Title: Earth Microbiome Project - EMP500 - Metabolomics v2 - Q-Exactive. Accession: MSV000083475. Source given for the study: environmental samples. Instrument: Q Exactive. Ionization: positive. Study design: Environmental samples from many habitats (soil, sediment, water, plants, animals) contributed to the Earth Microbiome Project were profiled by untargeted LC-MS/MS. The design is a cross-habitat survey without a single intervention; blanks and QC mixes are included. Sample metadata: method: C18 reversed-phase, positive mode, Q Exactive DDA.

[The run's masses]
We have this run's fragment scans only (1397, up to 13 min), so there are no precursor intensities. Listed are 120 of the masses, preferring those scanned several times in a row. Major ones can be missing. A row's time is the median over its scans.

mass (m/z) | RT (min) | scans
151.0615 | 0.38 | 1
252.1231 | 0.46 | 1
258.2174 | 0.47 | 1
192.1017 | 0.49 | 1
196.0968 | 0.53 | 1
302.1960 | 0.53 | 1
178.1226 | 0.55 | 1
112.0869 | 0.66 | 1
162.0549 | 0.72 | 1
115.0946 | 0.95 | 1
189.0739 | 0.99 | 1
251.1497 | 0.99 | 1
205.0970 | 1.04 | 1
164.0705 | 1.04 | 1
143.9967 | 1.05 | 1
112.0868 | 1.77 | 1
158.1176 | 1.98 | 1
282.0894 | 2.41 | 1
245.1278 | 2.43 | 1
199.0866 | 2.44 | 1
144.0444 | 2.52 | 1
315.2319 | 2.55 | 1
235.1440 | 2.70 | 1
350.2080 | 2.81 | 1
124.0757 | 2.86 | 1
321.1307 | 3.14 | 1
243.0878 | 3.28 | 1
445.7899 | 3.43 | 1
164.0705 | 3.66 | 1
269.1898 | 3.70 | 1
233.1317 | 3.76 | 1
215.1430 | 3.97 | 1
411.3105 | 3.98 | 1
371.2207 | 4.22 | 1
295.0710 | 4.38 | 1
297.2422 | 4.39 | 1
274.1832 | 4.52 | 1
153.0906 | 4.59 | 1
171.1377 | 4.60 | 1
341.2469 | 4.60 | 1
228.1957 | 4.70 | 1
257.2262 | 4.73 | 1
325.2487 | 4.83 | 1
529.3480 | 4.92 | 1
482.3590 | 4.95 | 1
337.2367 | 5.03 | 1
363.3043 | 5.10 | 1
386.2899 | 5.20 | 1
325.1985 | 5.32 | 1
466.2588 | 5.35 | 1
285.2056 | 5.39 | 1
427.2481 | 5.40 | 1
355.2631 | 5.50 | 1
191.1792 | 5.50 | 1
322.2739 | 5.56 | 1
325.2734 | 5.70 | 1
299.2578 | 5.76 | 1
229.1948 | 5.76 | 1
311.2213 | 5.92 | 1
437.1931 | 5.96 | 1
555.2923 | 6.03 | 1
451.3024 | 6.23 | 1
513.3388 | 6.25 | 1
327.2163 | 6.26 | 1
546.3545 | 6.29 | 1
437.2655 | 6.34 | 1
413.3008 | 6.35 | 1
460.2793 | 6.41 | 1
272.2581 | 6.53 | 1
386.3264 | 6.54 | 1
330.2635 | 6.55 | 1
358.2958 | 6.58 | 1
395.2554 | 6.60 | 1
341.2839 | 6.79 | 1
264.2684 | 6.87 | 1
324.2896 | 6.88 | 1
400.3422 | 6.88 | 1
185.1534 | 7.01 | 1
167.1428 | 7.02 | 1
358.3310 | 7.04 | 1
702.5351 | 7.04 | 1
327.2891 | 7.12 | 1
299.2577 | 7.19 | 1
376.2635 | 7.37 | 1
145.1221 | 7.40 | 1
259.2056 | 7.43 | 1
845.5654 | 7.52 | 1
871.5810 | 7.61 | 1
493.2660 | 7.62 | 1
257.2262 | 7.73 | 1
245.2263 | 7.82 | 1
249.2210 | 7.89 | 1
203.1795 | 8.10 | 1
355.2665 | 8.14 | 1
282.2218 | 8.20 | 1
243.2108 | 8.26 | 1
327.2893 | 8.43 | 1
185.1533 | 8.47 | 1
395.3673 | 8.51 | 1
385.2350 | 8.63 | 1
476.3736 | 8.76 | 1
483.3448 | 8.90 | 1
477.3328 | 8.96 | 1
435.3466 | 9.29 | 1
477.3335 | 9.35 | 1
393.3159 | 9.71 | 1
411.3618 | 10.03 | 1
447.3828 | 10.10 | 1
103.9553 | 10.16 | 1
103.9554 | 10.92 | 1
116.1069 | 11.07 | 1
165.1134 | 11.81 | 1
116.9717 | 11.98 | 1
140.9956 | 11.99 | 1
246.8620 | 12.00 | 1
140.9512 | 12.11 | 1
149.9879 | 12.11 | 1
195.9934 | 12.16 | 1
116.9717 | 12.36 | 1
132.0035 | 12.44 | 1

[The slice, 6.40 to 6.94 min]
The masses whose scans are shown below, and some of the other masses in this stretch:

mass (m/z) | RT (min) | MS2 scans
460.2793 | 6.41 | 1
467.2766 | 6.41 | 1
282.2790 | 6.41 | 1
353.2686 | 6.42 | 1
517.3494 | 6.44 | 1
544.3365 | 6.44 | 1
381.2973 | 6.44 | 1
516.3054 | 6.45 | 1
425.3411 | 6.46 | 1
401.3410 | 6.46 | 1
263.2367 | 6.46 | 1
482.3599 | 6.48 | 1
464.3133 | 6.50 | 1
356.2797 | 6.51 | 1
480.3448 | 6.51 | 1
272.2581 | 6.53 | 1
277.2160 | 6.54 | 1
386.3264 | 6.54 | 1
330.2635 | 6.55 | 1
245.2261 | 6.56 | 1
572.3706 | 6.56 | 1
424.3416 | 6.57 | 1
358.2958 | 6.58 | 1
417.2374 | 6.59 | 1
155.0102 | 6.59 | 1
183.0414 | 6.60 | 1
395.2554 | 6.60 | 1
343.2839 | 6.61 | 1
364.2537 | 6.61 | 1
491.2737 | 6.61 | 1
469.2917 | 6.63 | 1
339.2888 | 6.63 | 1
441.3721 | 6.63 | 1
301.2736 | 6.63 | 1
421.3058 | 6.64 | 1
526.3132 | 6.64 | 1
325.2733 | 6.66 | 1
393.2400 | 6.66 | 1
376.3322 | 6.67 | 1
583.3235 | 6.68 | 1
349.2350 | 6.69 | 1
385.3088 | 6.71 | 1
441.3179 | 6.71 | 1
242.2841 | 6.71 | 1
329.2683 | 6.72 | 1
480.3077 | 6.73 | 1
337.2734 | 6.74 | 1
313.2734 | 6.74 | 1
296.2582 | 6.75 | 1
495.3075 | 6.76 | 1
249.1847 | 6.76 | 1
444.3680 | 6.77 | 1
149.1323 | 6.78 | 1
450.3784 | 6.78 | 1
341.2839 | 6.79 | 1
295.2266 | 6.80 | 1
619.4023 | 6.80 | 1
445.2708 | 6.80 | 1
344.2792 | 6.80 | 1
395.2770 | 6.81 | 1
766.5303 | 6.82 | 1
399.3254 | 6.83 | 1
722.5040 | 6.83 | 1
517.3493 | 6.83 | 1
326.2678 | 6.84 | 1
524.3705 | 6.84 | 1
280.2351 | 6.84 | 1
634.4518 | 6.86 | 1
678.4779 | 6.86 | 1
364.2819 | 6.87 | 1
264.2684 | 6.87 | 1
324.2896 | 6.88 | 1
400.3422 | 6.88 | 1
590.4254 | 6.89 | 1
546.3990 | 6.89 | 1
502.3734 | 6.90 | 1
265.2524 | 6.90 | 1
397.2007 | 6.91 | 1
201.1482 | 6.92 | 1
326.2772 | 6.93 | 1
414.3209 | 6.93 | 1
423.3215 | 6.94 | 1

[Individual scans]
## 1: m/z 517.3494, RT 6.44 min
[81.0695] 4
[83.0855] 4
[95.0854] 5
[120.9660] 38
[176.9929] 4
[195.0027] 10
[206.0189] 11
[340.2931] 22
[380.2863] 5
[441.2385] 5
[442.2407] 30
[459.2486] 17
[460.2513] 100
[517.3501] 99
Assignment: Tentative composition C29H50NaO6+. This ion alone may not settle the call. Much of the strong signal is not assigned to this ion.

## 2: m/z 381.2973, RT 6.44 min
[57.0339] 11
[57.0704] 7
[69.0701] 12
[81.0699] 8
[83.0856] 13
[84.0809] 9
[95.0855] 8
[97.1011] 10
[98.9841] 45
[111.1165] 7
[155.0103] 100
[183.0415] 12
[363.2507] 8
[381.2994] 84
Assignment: Tentative composition C21H42NaO4+. The call may need more than this one scan.

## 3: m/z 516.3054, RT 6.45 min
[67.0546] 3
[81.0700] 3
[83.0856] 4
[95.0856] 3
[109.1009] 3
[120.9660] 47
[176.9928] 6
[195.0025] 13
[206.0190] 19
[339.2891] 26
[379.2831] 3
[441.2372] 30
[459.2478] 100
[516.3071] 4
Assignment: Lipid LPE 19:1 (C24H48NO7P, [M+Na]+); chains and positions are not fixed. Confidence 0.93.
Annotated peaks:
- 176.9928 = C3H7NaO5P+
- 195.0025 = C3H9NaO6P+
- 206.0190 = C4H10NNaO5P+
- 339.2891 = C21H39O3+ (C3H9NNaO4P lost)
- 441.2372 = C21H39NaO6P+ (C3H9NO lost)
- 459.2478 = C21H41NaO7P+ (C3H7N lost)
- 516.3071 = C24H48NNaO7P+ precursor

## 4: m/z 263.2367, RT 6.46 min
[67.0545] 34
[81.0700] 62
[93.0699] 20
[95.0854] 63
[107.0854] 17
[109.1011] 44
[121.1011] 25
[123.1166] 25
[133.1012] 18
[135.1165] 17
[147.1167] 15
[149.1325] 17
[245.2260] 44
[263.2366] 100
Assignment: Ion formula C18H31O+; adduct and structure open. Confidence 1.00.
Annotated peaks:
- 67.0545 = C5H7+ (C13H24O lost)
- 81.0700 = C6H9+ (C12H22O lost)
- 93.0699 = C7H9+ (C11H22O lost)
- 95.0854 = C7H11+ (C11H20O lost)
- 107.0854 = C8H11+ (C10H20O lost)
- 109.1011 = C8H13+ (C10H18O lost)
- 123.1166 = C9H15+ (C9H16O lost)
- 133.1012 = C10H13+ (C8H18O lost)
- 135.1165 = C10H15+ (C8H16O lost)
- 147.1167 = C11H15+ (C7H16O lost)
- 149.1325 = C11H17+ (C7H14O lost)
- 245.2260 = C18H29+ (H2O lost)
- 263.2366 = C18H31O+ precursor

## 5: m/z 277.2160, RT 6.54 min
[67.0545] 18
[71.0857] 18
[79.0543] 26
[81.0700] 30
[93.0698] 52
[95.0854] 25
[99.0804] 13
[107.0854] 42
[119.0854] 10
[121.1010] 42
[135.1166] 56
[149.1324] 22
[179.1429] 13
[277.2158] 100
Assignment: Ion formula C18H29O2+; adduct and structure open. Confidence 1.00.
Annotated peaks:
- 67.0545 = C5H7+
- 71.0857 = C5H11+
- 79.0543 = C6H7+ (C12H22O2 lost)
- 81.0700 = C6H9+ (C12H20O2 lost)
- 93.0698 = C7H9+ (C11H20O2 lost)
- 95.0854 = C7H11+ (C11H18O2 lost)
- 99.0804 = C6H11O+ (C12H18O lost)
- 107.0854 = C8H11+ (C10H18O2 lost)
- 119.0854 = C9H11+ (C9H18O2 lost)
- 135.1166 = C10H15+ (C8H14O2 lost)
- 149.1324 = C11H17+ (C7H12O2 lost)
- 179.1429 = C12H19O+ (C6H10O lost)
- 277.2158 = C18H29O2+ precursor

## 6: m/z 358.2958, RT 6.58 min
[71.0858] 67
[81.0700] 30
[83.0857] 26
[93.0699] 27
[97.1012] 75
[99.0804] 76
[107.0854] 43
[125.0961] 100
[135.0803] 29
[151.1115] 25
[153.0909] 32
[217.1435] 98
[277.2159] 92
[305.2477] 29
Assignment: Tentative composition C20H40NO4+. Confidence 0.56.
Annotated peaks:
- 71.0858 = C5H11+
- 81.0700 = C6H9+
- 83.0857 = C6H11+
- 93.0699 = C7H9+
- 97.1012 = C7H13+
- 99.0804 = C6H11O+
- 107.0854 = C8H11+
- 125.0961 = C8H13O+
- 135.0803 = C9H11O+
- 151.1115 = C10H15O+
- 153.0909 = C9H13O2+
- 217.1435 = C11H21O4+ (C9H19N lost)
- 277.2159 = C18H29O2+
- 305.2477 = C20H33O2+ (2 H2O + NH3 lost)

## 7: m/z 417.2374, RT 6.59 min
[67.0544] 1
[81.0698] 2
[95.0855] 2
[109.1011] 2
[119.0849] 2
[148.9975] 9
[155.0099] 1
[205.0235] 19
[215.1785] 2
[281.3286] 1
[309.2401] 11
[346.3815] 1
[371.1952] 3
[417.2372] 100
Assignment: C19H39NaO6P+; most likely C19H39O6P as [M+Na]+. No structure assigned. Confidence 0.82.
Annotated peaks:
- 67.0544 = C5H7+
- 81.0698 = C6H9+
- 95.0855 = C7H11+
- 109.1011 = C8H13+
- 119.0849 = C9H11+
- 148.9975 = C2H7NaO4P+
- 205.0235 = C5H11NaO5P+
- 215.1785 = C16H23+
- 309.2401 = C17H34NaO3+ (C2H5O3P lost)
- 371.1952 = C17H33NaO5P+ (C2H6O lost)
- 417.2372 = C19H39NaO6P+ precursor

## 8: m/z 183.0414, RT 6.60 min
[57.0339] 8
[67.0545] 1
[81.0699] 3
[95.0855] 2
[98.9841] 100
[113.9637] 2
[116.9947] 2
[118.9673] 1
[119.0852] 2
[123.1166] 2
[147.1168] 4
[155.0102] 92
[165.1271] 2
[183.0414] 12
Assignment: C5H12O5P+; most likely C5H11O5P as [M+H]+. No structure assigned. Confidence 0.88.
Chance of each structure for C5H11O5P [M+H]+:
- ethyl oxiran-2-ylmethyl hydrogen phosphate, CCOP(=O)(O)OCC1CO1, p=30%
- CCOP1(=O)OCC(CO)O1 (in silico), p=10%
- CCOP1(=O)OCC(O)CO1 (in silico), p=3%
- none of these, p=57%
Annotated peaks:
- 57.0339 = C3H5O+ (C2H7O4P lost)
- 98.9841 = H4O4P+ (C5H8O lost)
- 155.0102 = C3H8O5P+ (C2H4 lost)
- 183.0414 = C5H12O5P+ precursor

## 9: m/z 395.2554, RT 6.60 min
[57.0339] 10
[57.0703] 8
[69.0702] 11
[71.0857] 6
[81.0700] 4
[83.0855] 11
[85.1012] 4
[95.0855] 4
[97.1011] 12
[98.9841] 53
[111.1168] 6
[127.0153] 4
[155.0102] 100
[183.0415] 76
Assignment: Appears at about the same time as scan 7, and the two masses fit one molecule, C19H39O6P, as [M+Na]+ there and [M+H]+ here. A weak lead: LPA O-16:1, C19H39O6P, [M+H]+. Confidence 0.57.
Annotated peaks:
- 57.0339 = C3H5O+
- 57.0703 = C4H9+
- 69.0702 = C5H9+
- 71.0857 = C5H11+
- 81.0700 = C6H9+
- 83.0855 = C6H11+
- 95.0855 = C7H11+
- 97.1011 = C7H13+
- 98.9841 = H4O4P+
- 111.1168 = C8H15+
- 127.0153 = C2H8O4P+
- 155.0102 = C3H8O5P+
- 183.0415 = C5H12O5P+

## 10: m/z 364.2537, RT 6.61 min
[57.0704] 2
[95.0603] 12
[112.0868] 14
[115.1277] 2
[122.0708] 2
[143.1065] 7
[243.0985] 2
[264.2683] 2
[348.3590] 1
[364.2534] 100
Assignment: Low-mass fragments fit 143.1065 C8H15O2+, 122.0708 C6H8N3+, 112.0868 C5H10N3+, 95.0603 C5H7N2+, 57.0704 C4H9+. No confident formula. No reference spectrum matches.

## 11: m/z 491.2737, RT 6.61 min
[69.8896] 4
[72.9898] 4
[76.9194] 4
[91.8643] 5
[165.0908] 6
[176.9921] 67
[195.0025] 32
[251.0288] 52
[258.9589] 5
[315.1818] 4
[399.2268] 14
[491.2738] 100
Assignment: A weak lead: LPG O-16:1, C22H45O8P, [M+Na]+. Confidence 0.69.
Annotated peaks:
- 165.0908 = C10H13O2+
- 176.9921 = C3H7NaO5P+
- 195.0025 = C3H9NaO6P+
- 251.0288 = C6H13NaO7P+
- 399.2268 = C19H37NaO5P+ (C3H8O3 lost)
- 491.2738 = C22H45NaO8P+ precursor

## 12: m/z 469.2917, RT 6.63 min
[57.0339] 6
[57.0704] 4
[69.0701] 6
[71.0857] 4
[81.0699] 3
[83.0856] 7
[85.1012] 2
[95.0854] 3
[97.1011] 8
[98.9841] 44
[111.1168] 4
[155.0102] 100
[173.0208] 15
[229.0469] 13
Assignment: Appears at about the same time as scan 11, and the two masses fit one molecule, C22H45O8P, as [M+Na]+ there and [M+H]+ here. Lipid LPG O-16:1 (C22H45O8P, [M+H]+); chains and positions are not fixed. Confidence 0.93.
Annotated peaks:
- 57.0339 = C3H5O+
- 57.0704 = C4H9+
- 69.0701 = C5H9+
- 71.0857 = C5H11+
- 83.0856 = C6H11+
- 97.1011 = C7H13+
- 98.9841 = H4O4P+
- 155.0102 = C3H8O5P+
- 173.0208 = C3H10O6P+
- 229.0469 = C6H14O7P+

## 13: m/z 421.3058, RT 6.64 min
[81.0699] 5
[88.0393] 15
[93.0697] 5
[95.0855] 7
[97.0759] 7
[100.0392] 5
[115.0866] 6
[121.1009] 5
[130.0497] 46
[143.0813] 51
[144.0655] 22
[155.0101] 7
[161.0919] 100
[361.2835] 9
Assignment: Tentative composition C24H41N2O4+. Confidence 0.51.
Annotated peaks:
- 81.0699 = C6H9+
- 88.0393 = C3H6NO2+
- 93.0697 = C7H9+
- 95.0855 = C7H11+
- 97.0759 = C5H9N2+
- 100.0392 = C4H6NO2+
- 115.0866 = C5H11N2O+
- 130.0497 = C5H8NO3+
- 143.0813 = C6H11N2O2+
- 144.0655 = C6H10NO3+
- 161.0919 = C6H13N2O3+
- 361.2835 = C22H37N2O2+ (C2H4O2 lost)

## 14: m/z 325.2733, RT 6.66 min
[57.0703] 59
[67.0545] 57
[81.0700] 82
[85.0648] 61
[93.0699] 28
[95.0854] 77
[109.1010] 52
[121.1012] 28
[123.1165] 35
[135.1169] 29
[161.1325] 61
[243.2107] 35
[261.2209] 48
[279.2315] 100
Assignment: C20H37O3+; most likely C20H36O3 as [M+H]+. No structure assigned. Confidence 0.84.
Annotated peaks:
- 57.0703 = C4H9+
- 67.0545 = C5H7+
- 81.0700 = C6H9+
- 85.0648 = C5H9O+
- 93.0699 = C7H9+
- 95.0854 = C7H11+
- 109.1010 = C8H13+
- 123.1165 = C9H15+
- 135.1169 = C10H15+ (C10H22O3 lost)
- 161.1325 = C12H17+
- 243.2107 = C18H27+
- 261.2209 = C18H29O+
- 279.2315 = C18H31O2+ (C2H6O lost)

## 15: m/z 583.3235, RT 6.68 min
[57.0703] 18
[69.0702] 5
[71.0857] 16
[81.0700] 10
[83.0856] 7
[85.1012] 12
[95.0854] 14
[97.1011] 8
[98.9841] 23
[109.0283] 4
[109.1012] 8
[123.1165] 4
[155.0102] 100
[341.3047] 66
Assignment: Probably LPI 18:0, C27H53O12P, as [M+H-H2O]+. Confidence 0.85.
Annotated peaks:
- 57.0703 = C4H9+
- 69.0702 = C5H9+
- 71.0857 = C5H11+
- 81.0700 = C6H9+
- 83.0856 = C6H11+
- 85.1012 = C6H13+
- 95.0854 = C7H11+
- 97.1011 = C7H13+
- 98.9841 = H4O4P+
- 109.0283 = C6H5O2+
- 109.1012 = C8H13+
- 123.1165 = C9H15+
- 155.0102 = C3H8O5P+
- 341.3047 = C21H41O3+

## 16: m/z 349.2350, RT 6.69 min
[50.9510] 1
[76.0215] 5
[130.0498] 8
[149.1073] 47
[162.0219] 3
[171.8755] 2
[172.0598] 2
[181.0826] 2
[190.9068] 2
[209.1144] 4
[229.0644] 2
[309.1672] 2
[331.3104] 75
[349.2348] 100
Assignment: Tentative composition C19H34NaO4+. This ion alone may not settle the call.

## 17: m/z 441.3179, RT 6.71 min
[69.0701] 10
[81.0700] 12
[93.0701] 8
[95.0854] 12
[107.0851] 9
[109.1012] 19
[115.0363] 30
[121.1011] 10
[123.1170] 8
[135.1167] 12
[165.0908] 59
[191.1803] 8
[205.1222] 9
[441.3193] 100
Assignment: Tentative composition C23H46NaO6+. Confidence 0.66.
Annotated peaks:
- 69.0701 = C5H9+
- 81.0700 = C6H9+
- 93.0701 = C7H9+
- 95.0854 = C7H11+
- 107.0851 = C8H11+
- 109.1012 = C8H13+
- 115.0363 = C3H8NaO3+
- 123.1170 = C9H15+
- 135.1167 = C10H15+
- 165.0908 = C10H13O2+
- 205.1222 = C13H17O2+
- 441.3193 = C23H46NaO6+ precursor

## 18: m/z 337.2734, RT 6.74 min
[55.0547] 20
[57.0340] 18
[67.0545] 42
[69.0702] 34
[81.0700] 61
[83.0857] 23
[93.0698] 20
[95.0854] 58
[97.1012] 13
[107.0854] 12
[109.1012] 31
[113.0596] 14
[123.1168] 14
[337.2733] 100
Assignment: A weak lead: MG 18:2, C21H38O4, [M+H-H2O]+. Confidence 0.70.
Annotated peaks:
- 55.0547 = C4H7+
- 57.0340 = C3H5O+
- 67.0545 = C5H7+
- 69.0702 = C5H9+
- 81.0700 = C6H9+
- 83.0857 = C6H11+
- 93.0698 = C7H9+
- 95.0854 = C7H11+
- 97.1012 = C7H13+
- 107.0854 = C8H11+
- 109.1012 = C8H13+
- 113.0596 = C6H9O2+
- 123.1168 = C9H15+
- 337.2733 = C21H37O3+ precursor

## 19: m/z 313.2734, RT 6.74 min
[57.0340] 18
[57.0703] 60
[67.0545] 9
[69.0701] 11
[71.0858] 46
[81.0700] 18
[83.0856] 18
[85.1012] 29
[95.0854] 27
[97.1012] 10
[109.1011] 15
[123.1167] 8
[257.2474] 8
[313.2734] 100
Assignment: Ion formula C19H37O3+; adduct and structure open. Confidence 1.00.
Annotated peaks:
- 57.0340 = C3H5O+
- 57.0703 = C4H9+
- 67.0545 = C5H7+
- 69.0701 = C5H9+
- 71.0858 = C5H11+
- 81.0700 = C6H9+
- 83.0856 = C6H11+
- 85.1012 = C6H13+
- 95.0854 = C7H11+
- 97.1012 = C7H13+
- 109.1011 = C8H13+
- 123.1167 = C9H15+ (C10H22O3 lost)
- 257.2474 = C16H33O2+ (C3H4O lost)
- 313.2734 = C19H37O3+ precursor

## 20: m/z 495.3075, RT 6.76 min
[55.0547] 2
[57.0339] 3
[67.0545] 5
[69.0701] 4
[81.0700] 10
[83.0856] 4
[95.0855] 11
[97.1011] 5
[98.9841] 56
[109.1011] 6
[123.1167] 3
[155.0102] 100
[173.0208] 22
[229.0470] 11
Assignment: C24H48O8P+; most likely C24H47O8P as [M+H]+. No structure assigned. Confidence 0.99.
Annotated peaks:
- 67.0545 = C5H7+
- 81.0700 = C6H9+
- 83.0856 = C6H11+
- 95.0855 = C7H11+
- 97.1011 = C7H13+
- 98.9841 = H4O4P+
- 109.1011 = C8H13+
- 155.0102 = C3H8O5P+
- 173.0208 = C3H10O6P+
- 229.0470 = C6H14O7P+

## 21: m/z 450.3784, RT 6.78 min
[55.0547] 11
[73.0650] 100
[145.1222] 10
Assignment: C24H52NO6+; most likely C24H48O6 as [M+NH4]+. No structure assigned. Confidence 0.83.
Chance of each structure for C24H48O6 [M+NH4]+:
- 1,6,11,16,21,26-hexaoxacyclotriacontane, C1CCOCCCCOCCCCOCCCCOCCCCOCCCCOC1, p=48%
- none of these, p=52%
Annotated peaks:
- 55.0547 = C4H7+
- 73.0650 = C4H9O+
- 145.1222 = C8H17O2+

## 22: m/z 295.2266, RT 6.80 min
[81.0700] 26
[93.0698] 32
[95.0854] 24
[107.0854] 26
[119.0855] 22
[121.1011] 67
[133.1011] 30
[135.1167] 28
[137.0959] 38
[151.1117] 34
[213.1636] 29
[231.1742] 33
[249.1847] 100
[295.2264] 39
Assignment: Ion formula C18H31O3+; adduct and structure open. Confidence 1.00.
Annotated peaks:
- 81.0700 = C6H9+
- 93.0698 = C7H9+
- 95.0854 = C7H11+
- 107.0854 = C8H11+ (C10H20O3 lost)
- 119.0855 = C9H11+ (C9H20O3 lost)
- 133.1011 = C10H13+ (C8H18O3 lost)
- 135.1167 = C10H15+ (C8H16O3 lost)
- 137.0959 = C9H13O+ (C9H18O2 lost)
- 151.1117 = C10H15O+ (C8H16O2 lost)
- 213.1636 = C16H21+
- 231.1742 = C16H23O+
- 249.1847 = C16H25O2+ (C2H6O lost)
- 295.2264 = C18H31O3+ precursor

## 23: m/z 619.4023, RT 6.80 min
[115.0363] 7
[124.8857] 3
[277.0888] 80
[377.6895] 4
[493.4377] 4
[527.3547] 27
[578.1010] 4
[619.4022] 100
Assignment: Tentative formulas, best first: C30H60NaO11+ 0.46. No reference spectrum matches.

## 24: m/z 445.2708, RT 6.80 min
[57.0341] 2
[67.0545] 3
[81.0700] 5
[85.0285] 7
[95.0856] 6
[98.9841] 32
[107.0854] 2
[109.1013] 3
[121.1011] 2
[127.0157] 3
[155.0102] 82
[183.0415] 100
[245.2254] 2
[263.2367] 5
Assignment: Tentative formulas, best first: C23H42O6P+ 0.70. If right, neutral C23H41O6P, [M+H]+. Under C23H42O6P+: peaks explained: 263.2367 C18H31O+, 183.0415 C5H12O5P+, 155.0102 C3H8O5P+, 98.9841 H4O4P+, 95.0856 C7H11+, 85.0285 C4H5O2+, 81.0700 C6H9+. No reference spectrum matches.

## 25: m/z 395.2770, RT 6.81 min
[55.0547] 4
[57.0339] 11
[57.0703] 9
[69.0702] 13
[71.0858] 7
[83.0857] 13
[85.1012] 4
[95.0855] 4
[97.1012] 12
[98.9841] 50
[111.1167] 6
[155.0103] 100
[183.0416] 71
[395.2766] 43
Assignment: Low-mass fragments fit 111.1167 C8H15+, 97.1012 C7H13+, 83.0857 C6H11+, 71.0858 C5H11+, 69.0702 C5H9+, 57.0703 C4H9+, 57.0339 C3H5O+. No confident formula. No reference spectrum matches.

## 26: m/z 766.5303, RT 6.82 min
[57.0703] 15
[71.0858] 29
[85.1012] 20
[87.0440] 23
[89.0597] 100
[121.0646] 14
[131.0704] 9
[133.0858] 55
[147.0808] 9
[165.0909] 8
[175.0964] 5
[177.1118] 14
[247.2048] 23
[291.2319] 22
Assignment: Tentatively CCCCCCCCCc1ccc(OCCOCCOCCOCCOCCOCCOCCOCCOCCOCCOCCOCCO)cc1 or a related isomer (C39H72O13, [M+NH4]+). Confidence 0.52.
Chance of each structure for C39H72O13 [M+NH4]+:
- CCCCCCCCCc1ccc(OCCOCCOCCOCCOCCOCCOCCOCCOCCOCCOCCOCCO)cc1, p=33%
- CCCCCCC(C)(C)c1ccc(OCCOCCOCCOCCOCCOCCOCCOCCOCCOCCOCCOCCO)cc1, p=4%
- none of these, p=63%
Annotated peaks:
- 57.0703 = C4H9+
- 71.0858 = C5H11+
- 85.1012 = C6H13+
- 87.0440 = C4H7O2+
- 89.0597 = C4H9O2+
- 121.0646 = C8H9O+
- 131.0704 = C6H11O3+
- 133.0858 = C6H13O3+
- 147.0808 = C10H11O+
- 165.0909 = C10H13O2+
- 175.0964 = C8H15O4+
- 177.1118 = C8H17O4+
- 247.2048 = C17H27O+
- 291.2319 = C19H31O2+

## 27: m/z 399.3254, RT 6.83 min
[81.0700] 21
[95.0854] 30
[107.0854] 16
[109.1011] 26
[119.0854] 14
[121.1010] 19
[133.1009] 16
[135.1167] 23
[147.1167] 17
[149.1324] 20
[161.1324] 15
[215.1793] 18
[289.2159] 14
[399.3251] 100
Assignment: C27H43O2+; most likely C27H46O4 as [M+H-2H2O]+. No structure assigned. Confidence 0.75.
Chance of each structure:
- 3beta,7beta-Dihydroxy-5beta-cholestan-26-oic acid, CC(CCCC(C)C1CCC2C3C(O)CC4CC(O)CCC4(C)C3CCC12C)C(=O)O as [M+H-2H2O]+, p=21%
- 3-hydroxy-5-cholestenoic acid, CC(CCCC(C)C1CCC2C3CC=C4CC(O)CCC4(C)C3CCC12C)C(=O)O as [M+H-H2O]+, p=20%
- none of these, p=59%
Annotated peaks:
- 81.0700 = C6H9+
- 95.0854 = C7H11+
- 107.0854 = C8H11+
- 109.1011 = C8H13+
- 119.0854 = C9H11+
- 133.1009 = C10H13+
- 135.1167 = C10H15+
- 147.1167 = C11H15+
- 149.1324 = C11H17+
- 161.1324 = C12H17+
- 215.1793 = C16H23+ (C11H20O2 lost)
- 289.2159 = C19H29O2+ (C8H14 lost)
- 399.3251 = C27H43O2+ precursor

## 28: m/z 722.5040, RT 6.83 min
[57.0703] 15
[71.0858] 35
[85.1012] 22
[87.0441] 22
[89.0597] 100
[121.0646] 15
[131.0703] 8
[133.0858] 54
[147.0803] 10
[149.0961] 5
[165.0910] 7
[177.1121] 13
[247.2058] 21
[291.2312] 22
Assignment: Tentatively CCCCCCCCCc1ccc(OCCOCCOCCOCCOCCOCCOCCOCCOCCOCCOCCO)cc1 or a related isomer (C37H68O12, [M+NH4]+). Confidence 0.53.
Chance of each structure for C37H68O12 [M+NH4]+:
- CCCCCCCCCc1ccc(OCCOCCOCCOCCOCCOCCOCCOCCOCCOCCOCCO)cc1, p=37%
- CCCCCCC(C)(C)c1ccc(OCCOCCOCCOCCOCCOCCOCCOCCOCCOCCOCCO)cc1, p=11%
- CCC(C)CCC(CC)c1ccc(OCCOCCOCCOCCOCCOCCOCCOCCOCCOCCOCCO)cc1, p=6%
- none of these, p=46%
Annotated peaks:
- 57.0703 = C4H9+
- 71.0858 = C5H11+
- 85.1012 = C6H13+
- 87.0441 = C4H7O2+
- 89.0597 = C4H9O2+
- 121.0646 = C8H9O+
- 131.0703 = C6H11O3+
- 133.0858 = C6H13O3+
- 147.0803 = C10H11O+
- 149.0961 = C10H13O+
- 165.0910 = C10H13O2+
- 177.1121 = C8H17O4+
- 247.2058 = C17H27O+
- 291.2312 = C19H31O2+

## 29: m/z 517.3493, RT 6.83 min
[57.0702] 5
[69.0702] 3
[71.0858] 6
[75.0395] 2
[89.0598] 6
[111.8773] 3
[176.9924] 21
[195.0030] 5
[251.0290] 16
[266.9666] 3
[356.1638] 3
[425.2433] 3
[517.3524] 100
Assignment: Tentative composition C29H50NaO6+. This ion alone may not settle the call.

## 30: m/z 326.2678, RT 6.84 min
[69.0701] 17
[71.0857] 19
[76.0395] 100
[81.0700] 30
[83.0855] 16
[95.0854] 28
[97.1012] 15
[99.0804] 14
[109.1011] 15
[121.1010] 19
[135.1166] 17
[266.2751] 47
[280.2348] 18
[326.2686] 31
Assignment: Probably FA 17:1 amide of glycine, C19H35NO3, as [M+H]+. Confidence 0.73.
Annotated peaks:
- 69.0701 = C5H9+
- 71.0857 = C5H11+
- 76.0395 = C2H6NO2+
- 81.0700 = C6H9+
- 83.0855 = C6H11+
- 95.0854 = C7H11+
- 97.1012 = C7H13+
- 99.0804 = C6H11O+
- 109.1011 = C8H13+
- 135.1166 = C10H15+ (C9H21NO3 lost)
- 326.2686 = C19H36NO3+ precursor

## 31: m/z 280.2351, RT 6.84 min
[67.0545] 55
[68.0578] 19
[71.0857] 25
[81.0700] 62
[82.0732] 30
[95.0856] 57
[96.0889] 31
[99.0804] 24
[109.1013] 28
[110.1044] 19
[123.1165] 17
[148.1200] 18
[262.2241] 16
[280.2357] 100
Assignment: Ion formula C18H31O2+; adduct and structure open. Confidence 0.98. Likely class: Fatty Acyls. What was isolated is the M+1 isotope of that ion.

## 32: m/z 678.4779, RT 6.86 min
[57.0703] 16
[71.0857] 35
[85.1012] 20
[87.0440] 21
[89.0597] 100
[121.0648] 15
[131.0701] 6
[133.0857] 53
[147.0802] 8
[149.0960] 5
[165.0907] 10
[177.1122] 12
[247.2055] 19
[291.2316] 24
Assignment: Tentatively CCCCCCCCCc1ccc(OCCOCCOCCOCCOCCOCCOCCOCCOCCOCCO)cc1 or a related isomer (C35H64O11, [M+NH4]+). Confidence 0.52.
Chance of each structure for C35H64O11 [M+NH4]+:
- CCCCCCCCCc1ccc(OCCOCCOCCOCCOCCOCCOCCOCCOCCOCCO)cc1, p=18%
- CCCCCCC(C)(C)c1ccc(OCCOCCOCCOCCOCCOCCOCCOCCOCCOCCO)cc1, p=14%
- CC(C)CC(C)CC(C)c1ccc(OCCOCCOCCOCCOCCOCCOCCOCCOCCOCCO)cc1, p=6%
- none of these, p=62%
Annotated peaks:
- 57.0703 = C4H9+
- 71.0857 = C5H11+
- 85.1012 = C6H13+
- 87.0440 = C4H7O2+
- 89.0597 = C4H9O2+
- 121.0648 = C8H9O+
- 131.0701 = C6H11O3+
- 133.0857 = C6H13O3+
- 147.0802 = C10H11O+
- 149.0960 = C10H13O+
- 165.0907 = C10H13O2+
- 177.1122 = C8H17O4+
- 247.2055 = C17H27O+
- 291.2316 = C19H31O2+

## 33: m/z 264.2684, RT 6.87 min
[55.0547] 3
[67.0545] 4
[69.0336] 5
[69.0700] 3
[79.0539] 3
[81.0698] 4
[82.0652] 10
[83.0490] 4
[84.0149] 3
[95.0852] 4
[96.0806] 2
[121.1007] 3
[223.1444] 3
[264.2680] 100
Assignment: Tentative composition C18H34N+. Confidence 0.82.
Annotated peaks:
- 55.0547 = C4H7+
- 67.0545 = C5H7+ (C13H27N lost)
- 69.0700 = C5H9+ (C13H25N lost)
- 79.0539 = C6H7+ (C12H27N lost)
- 81.0698 = C6H9+ (C12H25N lost)
- 82.0652 = C5H8N+ (C13H26 lost)
- 95.0852 = C7H11+ (C11H23N lost)
- 96.0806 = C6H10N+ (C12H24 lost)
- 264.2680 = C18H34N+ precursor

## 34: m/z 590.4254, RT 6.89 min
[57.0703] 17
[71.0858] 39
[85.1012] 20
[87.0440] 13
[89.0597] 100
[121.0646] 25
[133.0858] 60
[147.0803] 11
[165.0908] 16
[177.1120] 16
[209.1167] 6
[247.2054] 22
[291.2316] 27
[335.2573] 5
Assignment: Tentatively CCCCCCCCCc1ccc(OCCOCCOCCOCCOCCOCCOCCOCCO)cc1 or a related isomer (C31H56O9, [M+NH4]+). Confidence 0.52.
Chance of each structure for C31H56O9 [M+NH4]+:
- CCCCCCCCCc1ccc(OCCOCCOCCOCCOCCOCCOCCOCCO)cc1, p=30%
- CCCCCCC(C)(C)c1ccc(OCCOCCOCCOCCOCCOCCOCCOCCO)cc1, p=20%
- none of these, p=50%
Annotated peaks:
- 57.0703 = C4H9+
- 71.0858 = C5H11+
- 85.1012 = C6H13+
- 87.0440 = C4H7O2+
- 121.0646 = C8H9O+
- 147.0803 = C10H11O+
- 165.0908 = C10H13O2+
- 209.1167 = C12H17O3+
- 247.2054 = C17H27O+
- 291.2316 = C19H31O2+

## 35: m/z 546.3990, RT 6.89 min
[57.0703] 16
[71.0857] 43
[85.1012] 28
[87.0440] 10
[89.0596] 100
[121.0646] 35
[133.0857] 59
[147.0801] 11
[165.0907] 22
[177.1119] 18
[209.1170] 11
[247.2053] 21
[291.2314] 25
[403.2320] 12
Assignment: Tentatively CCCCCCCCCc1ccc(OCCOCCOCCOCCOCCOCCOCCO)cc1 or a related isomer (C29H52O8, [M+NH4]+). Confidence 0.52.
Chance of each structure for C29H52O8 [M+NH4]+:
- CCCCCCCCCc1ccc(OCCOCCOCCOCCOCCOCCOCCO)cc1, p=22%
- CCCCCCC(C)(C)c1ccc(OCCOCCOCCOCCOCCOCCOCCO)cc1, p=18%
- none of these, p=60%
Annotated peaks:
- 57.0703 = C4H9+
- 71.0857 = C5H11+
- 85.1012 = C6H13+
- 87.0440 = C4H7O2+
- 121.0646 = C8H9O+
- 147.0801 = C10H11O+
- 165.0907 = C10H13O2+
- 209.1170 = C12H17O3+
- 247.2053 = C17H27O+
- 291.2314 = C19H31O2+
- 403.2320 = C20H35O8+ (C9H21N lost)

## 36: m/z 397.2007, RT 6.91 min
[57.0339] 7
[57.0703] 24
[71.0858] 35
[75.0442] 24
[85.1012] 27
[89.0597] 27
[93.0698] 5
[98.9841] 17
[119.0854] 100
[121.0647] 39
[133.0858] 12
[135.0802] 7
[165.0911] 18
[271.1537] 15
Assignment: Tentative composition C24H29O5+. This scan alone may not settle the call. Confidence 0.79.
Annotated peaks:
- 57.0339 = C3H5O+
- 57.0703 = C4H9+
- 71.0858 = C5H11+
- 75.0442 = C3H7O2+
- 85.1012 = C6H13+
- 93.0698 = C7H9+
- 119.0854 = C9H11+
- 121.0647 = C8H9O+
- 135.0802 = C9H11O+
- 165.0911 = C10H13O2+
- 271.1537 = C14H23O5+ (C10H6 lost)

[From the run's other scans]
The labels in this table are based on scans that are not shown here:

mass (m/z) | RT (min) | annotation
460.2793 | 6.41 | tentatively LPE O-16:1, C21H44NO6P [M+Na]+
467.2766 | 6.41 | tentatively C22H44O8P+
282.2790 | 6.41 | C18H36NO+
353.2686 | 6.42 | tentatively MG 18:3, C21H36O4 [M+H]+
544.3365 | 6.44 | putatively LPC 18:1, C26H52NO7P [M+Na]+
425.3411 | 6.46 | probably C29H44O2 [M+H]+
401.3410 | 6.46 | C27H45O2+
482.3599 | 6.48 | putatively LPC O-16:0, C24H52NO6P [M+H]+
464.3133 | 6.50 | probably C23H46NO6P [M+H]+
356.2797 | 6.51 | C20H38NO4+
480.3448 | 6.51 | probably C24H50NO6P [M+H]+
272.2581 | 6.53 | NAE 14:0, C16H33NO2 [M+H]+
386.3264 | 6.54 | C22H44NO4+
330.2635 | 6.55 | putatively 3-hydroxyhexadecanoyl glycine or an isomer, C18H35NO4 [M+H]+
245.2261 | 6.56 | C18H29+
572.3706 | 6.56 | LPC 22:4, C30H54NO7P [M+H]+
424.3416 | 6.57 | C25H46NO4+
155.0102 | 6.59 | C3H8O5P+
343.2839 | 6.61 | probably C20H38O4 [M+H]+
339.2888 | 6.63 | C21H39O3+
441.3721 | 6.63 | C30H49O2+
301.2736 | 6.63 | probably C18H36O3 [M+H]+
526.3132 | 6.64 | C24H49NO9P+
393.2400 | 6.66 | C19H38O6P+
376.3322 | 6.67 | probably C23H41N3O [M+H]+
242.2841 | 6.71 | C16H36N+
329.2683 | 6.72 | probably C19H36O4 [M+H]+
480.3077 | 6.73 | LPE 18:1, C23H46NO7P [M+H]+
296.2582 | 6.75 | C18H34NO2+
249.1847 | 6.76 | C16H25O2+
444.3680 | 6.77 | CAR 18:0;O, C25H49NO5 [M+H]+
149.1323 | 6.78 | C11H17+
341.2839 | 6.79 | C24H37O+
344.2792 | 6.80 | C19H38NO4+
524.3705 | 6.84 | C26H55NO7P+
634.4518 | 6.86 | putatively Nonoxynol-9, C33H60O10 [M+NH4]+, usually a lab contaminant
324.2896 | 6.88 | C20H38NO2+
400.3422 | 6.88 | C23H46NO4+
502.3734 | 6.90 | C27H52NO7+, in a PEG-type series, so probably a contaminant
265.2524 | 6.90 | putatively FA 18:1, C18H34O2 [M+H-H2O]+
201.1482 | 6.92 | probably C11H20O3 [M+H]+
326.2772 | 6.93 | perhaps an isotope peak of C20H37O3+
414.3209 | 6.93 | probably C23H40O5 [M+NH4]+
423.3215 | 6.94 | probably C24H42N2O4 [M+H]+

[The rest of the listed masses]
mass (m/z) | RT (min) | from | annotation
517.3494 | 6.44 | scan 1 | tentatively C29H50NaO6+ (the spectrum may be mixed)
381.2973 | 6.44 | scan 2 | tentatively C21H42NaO4+
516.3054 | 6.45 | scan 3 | LPE 19:1, C24H48NO7P [M+Na]+
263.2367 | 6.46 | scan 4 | C18H31O+
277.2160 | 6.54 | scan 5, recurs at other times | C18H29O2+ (perhaps background, or a peak's tail)
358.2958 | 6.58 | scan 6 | tentatively C20H40NO4+
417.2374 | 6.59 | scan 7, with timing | probably [M+Na]+ of the molecule that gives 395.2554 (tentatively LPA O-16:1)
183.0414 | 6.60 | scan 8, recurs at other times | probably C5H11O5P [M+H]+ (perhaps background, or a peak's tail)
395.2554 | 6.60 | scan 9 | tentatively LPA O-16:1, C19H39O6P [M+H]+
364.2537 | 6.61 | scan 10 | unknown
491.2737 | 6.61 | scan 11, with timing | probably [M+Na]+ of the molecule that gives 469.2917 (LPG O-16:1)
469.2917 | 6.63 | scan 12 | LPG O-16:1, C22H45O8P [M+H]+
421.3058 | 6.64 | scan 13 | tentatively C24H41N2O4+
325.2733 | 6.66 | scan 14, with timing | probably [M+H-H2O]+ of the molecule that gives 343.2839 (C20H38O4)
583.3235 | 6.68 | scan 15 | likely LPI 18:0, C27H53O12P [M+H-H2O]+
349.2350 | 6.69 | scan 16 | tentatively C19H34NaO4+
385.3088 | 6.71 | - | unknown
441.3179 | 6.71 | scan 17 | tentatively C23H46NaO6+
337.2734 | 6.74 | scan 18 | tentatively MG 18:2, C21H38O4 [M+H-H2O]+
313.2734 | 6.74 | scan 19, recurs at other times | C19H37O3+ (perhaps background, or a peak's tail)
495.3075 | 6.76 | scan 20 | probably C24H47O8P [M+H]+
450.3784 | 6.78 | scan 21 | probably C24H48O6 [M+NH4]+
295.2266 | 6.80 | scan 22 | C18H31O3+
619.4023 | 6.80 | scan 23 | unknown
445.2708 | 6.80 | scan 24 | unknown
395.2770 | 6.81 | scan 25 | unknown
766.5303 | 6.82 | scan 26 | tentatively CCCCCCCCCc1ccc(OCCOCCOCCOCCOCCOCCOCCOCCOCCOCCOCCOCCO)cc1 or an isomer, C39H72O13 [M+NH4]+, usually a lab contaminant
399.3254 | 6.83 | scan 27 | probably C27H46O4 [M+H-2H2O]+
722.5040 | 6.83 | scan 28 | tentatively CCCCCCCCCc1ccc(OCCOCCOCCOCCOCCOCCOCCOCCOCCOCCOCCO)cc1 or an isomer, C37H68O12 [M+NH4]+, usually a lab contaminant
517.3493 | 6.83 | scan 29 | tentatively C29H50NaO6+
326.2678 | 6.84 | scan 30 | likely FA 17:1 amide of glycine, C19H35NO3 [M+H]+
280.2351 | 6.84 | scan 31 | perhaps an isotope peak of C18H31O2+
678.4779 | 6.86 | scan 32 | tentatively CCCCCCCCCc1ccc(OCCOCCOCCOCCOCCOCCOCCOCCOCCOCCO)cc1 or an isomer, C35H64O11 [M+NH4]+, usually a lab contaminant
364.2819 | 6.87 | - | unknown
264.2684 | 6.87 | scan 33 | tentatively C18H34N+
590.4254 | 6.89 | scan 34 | tentatively CCCCCCCCCc1ccc(OCCOCCOCCOCCOCCOCCOCCOCCO)cc1 or an isomer, C31H56O9 [M+NH4]+, usually a lab contaminant
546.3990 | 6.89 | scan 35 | tentatively CCCCCCCCCc1ccc(OCCOCCOCCOCCOCCOCCOCCO)cc1 or an isomer, C29H52O8 [M+NH4]+, usually a lab contaminant
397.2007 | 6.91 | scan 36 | tentatively C24H29O5+

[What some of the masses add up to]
- At 6.60 min, 2 masses probably come from one molecule, tentatively LPA O-16:1 (C19H39O6P): 395.2554 [M+H]+ and 417.2374 [M+Na]+.
- At 6.61 min, 2 masses probably come from one molecule, C20H38O4: 343.2839 [M+H]+ and 325.2733 [M+H-H2O]+.
- At 6.63 min, 2 masses probably come from one molecule, LPG O-16:1 (C22H45O8P): 469.2917 [M+H]+ and 491.2737 [M+Na]+.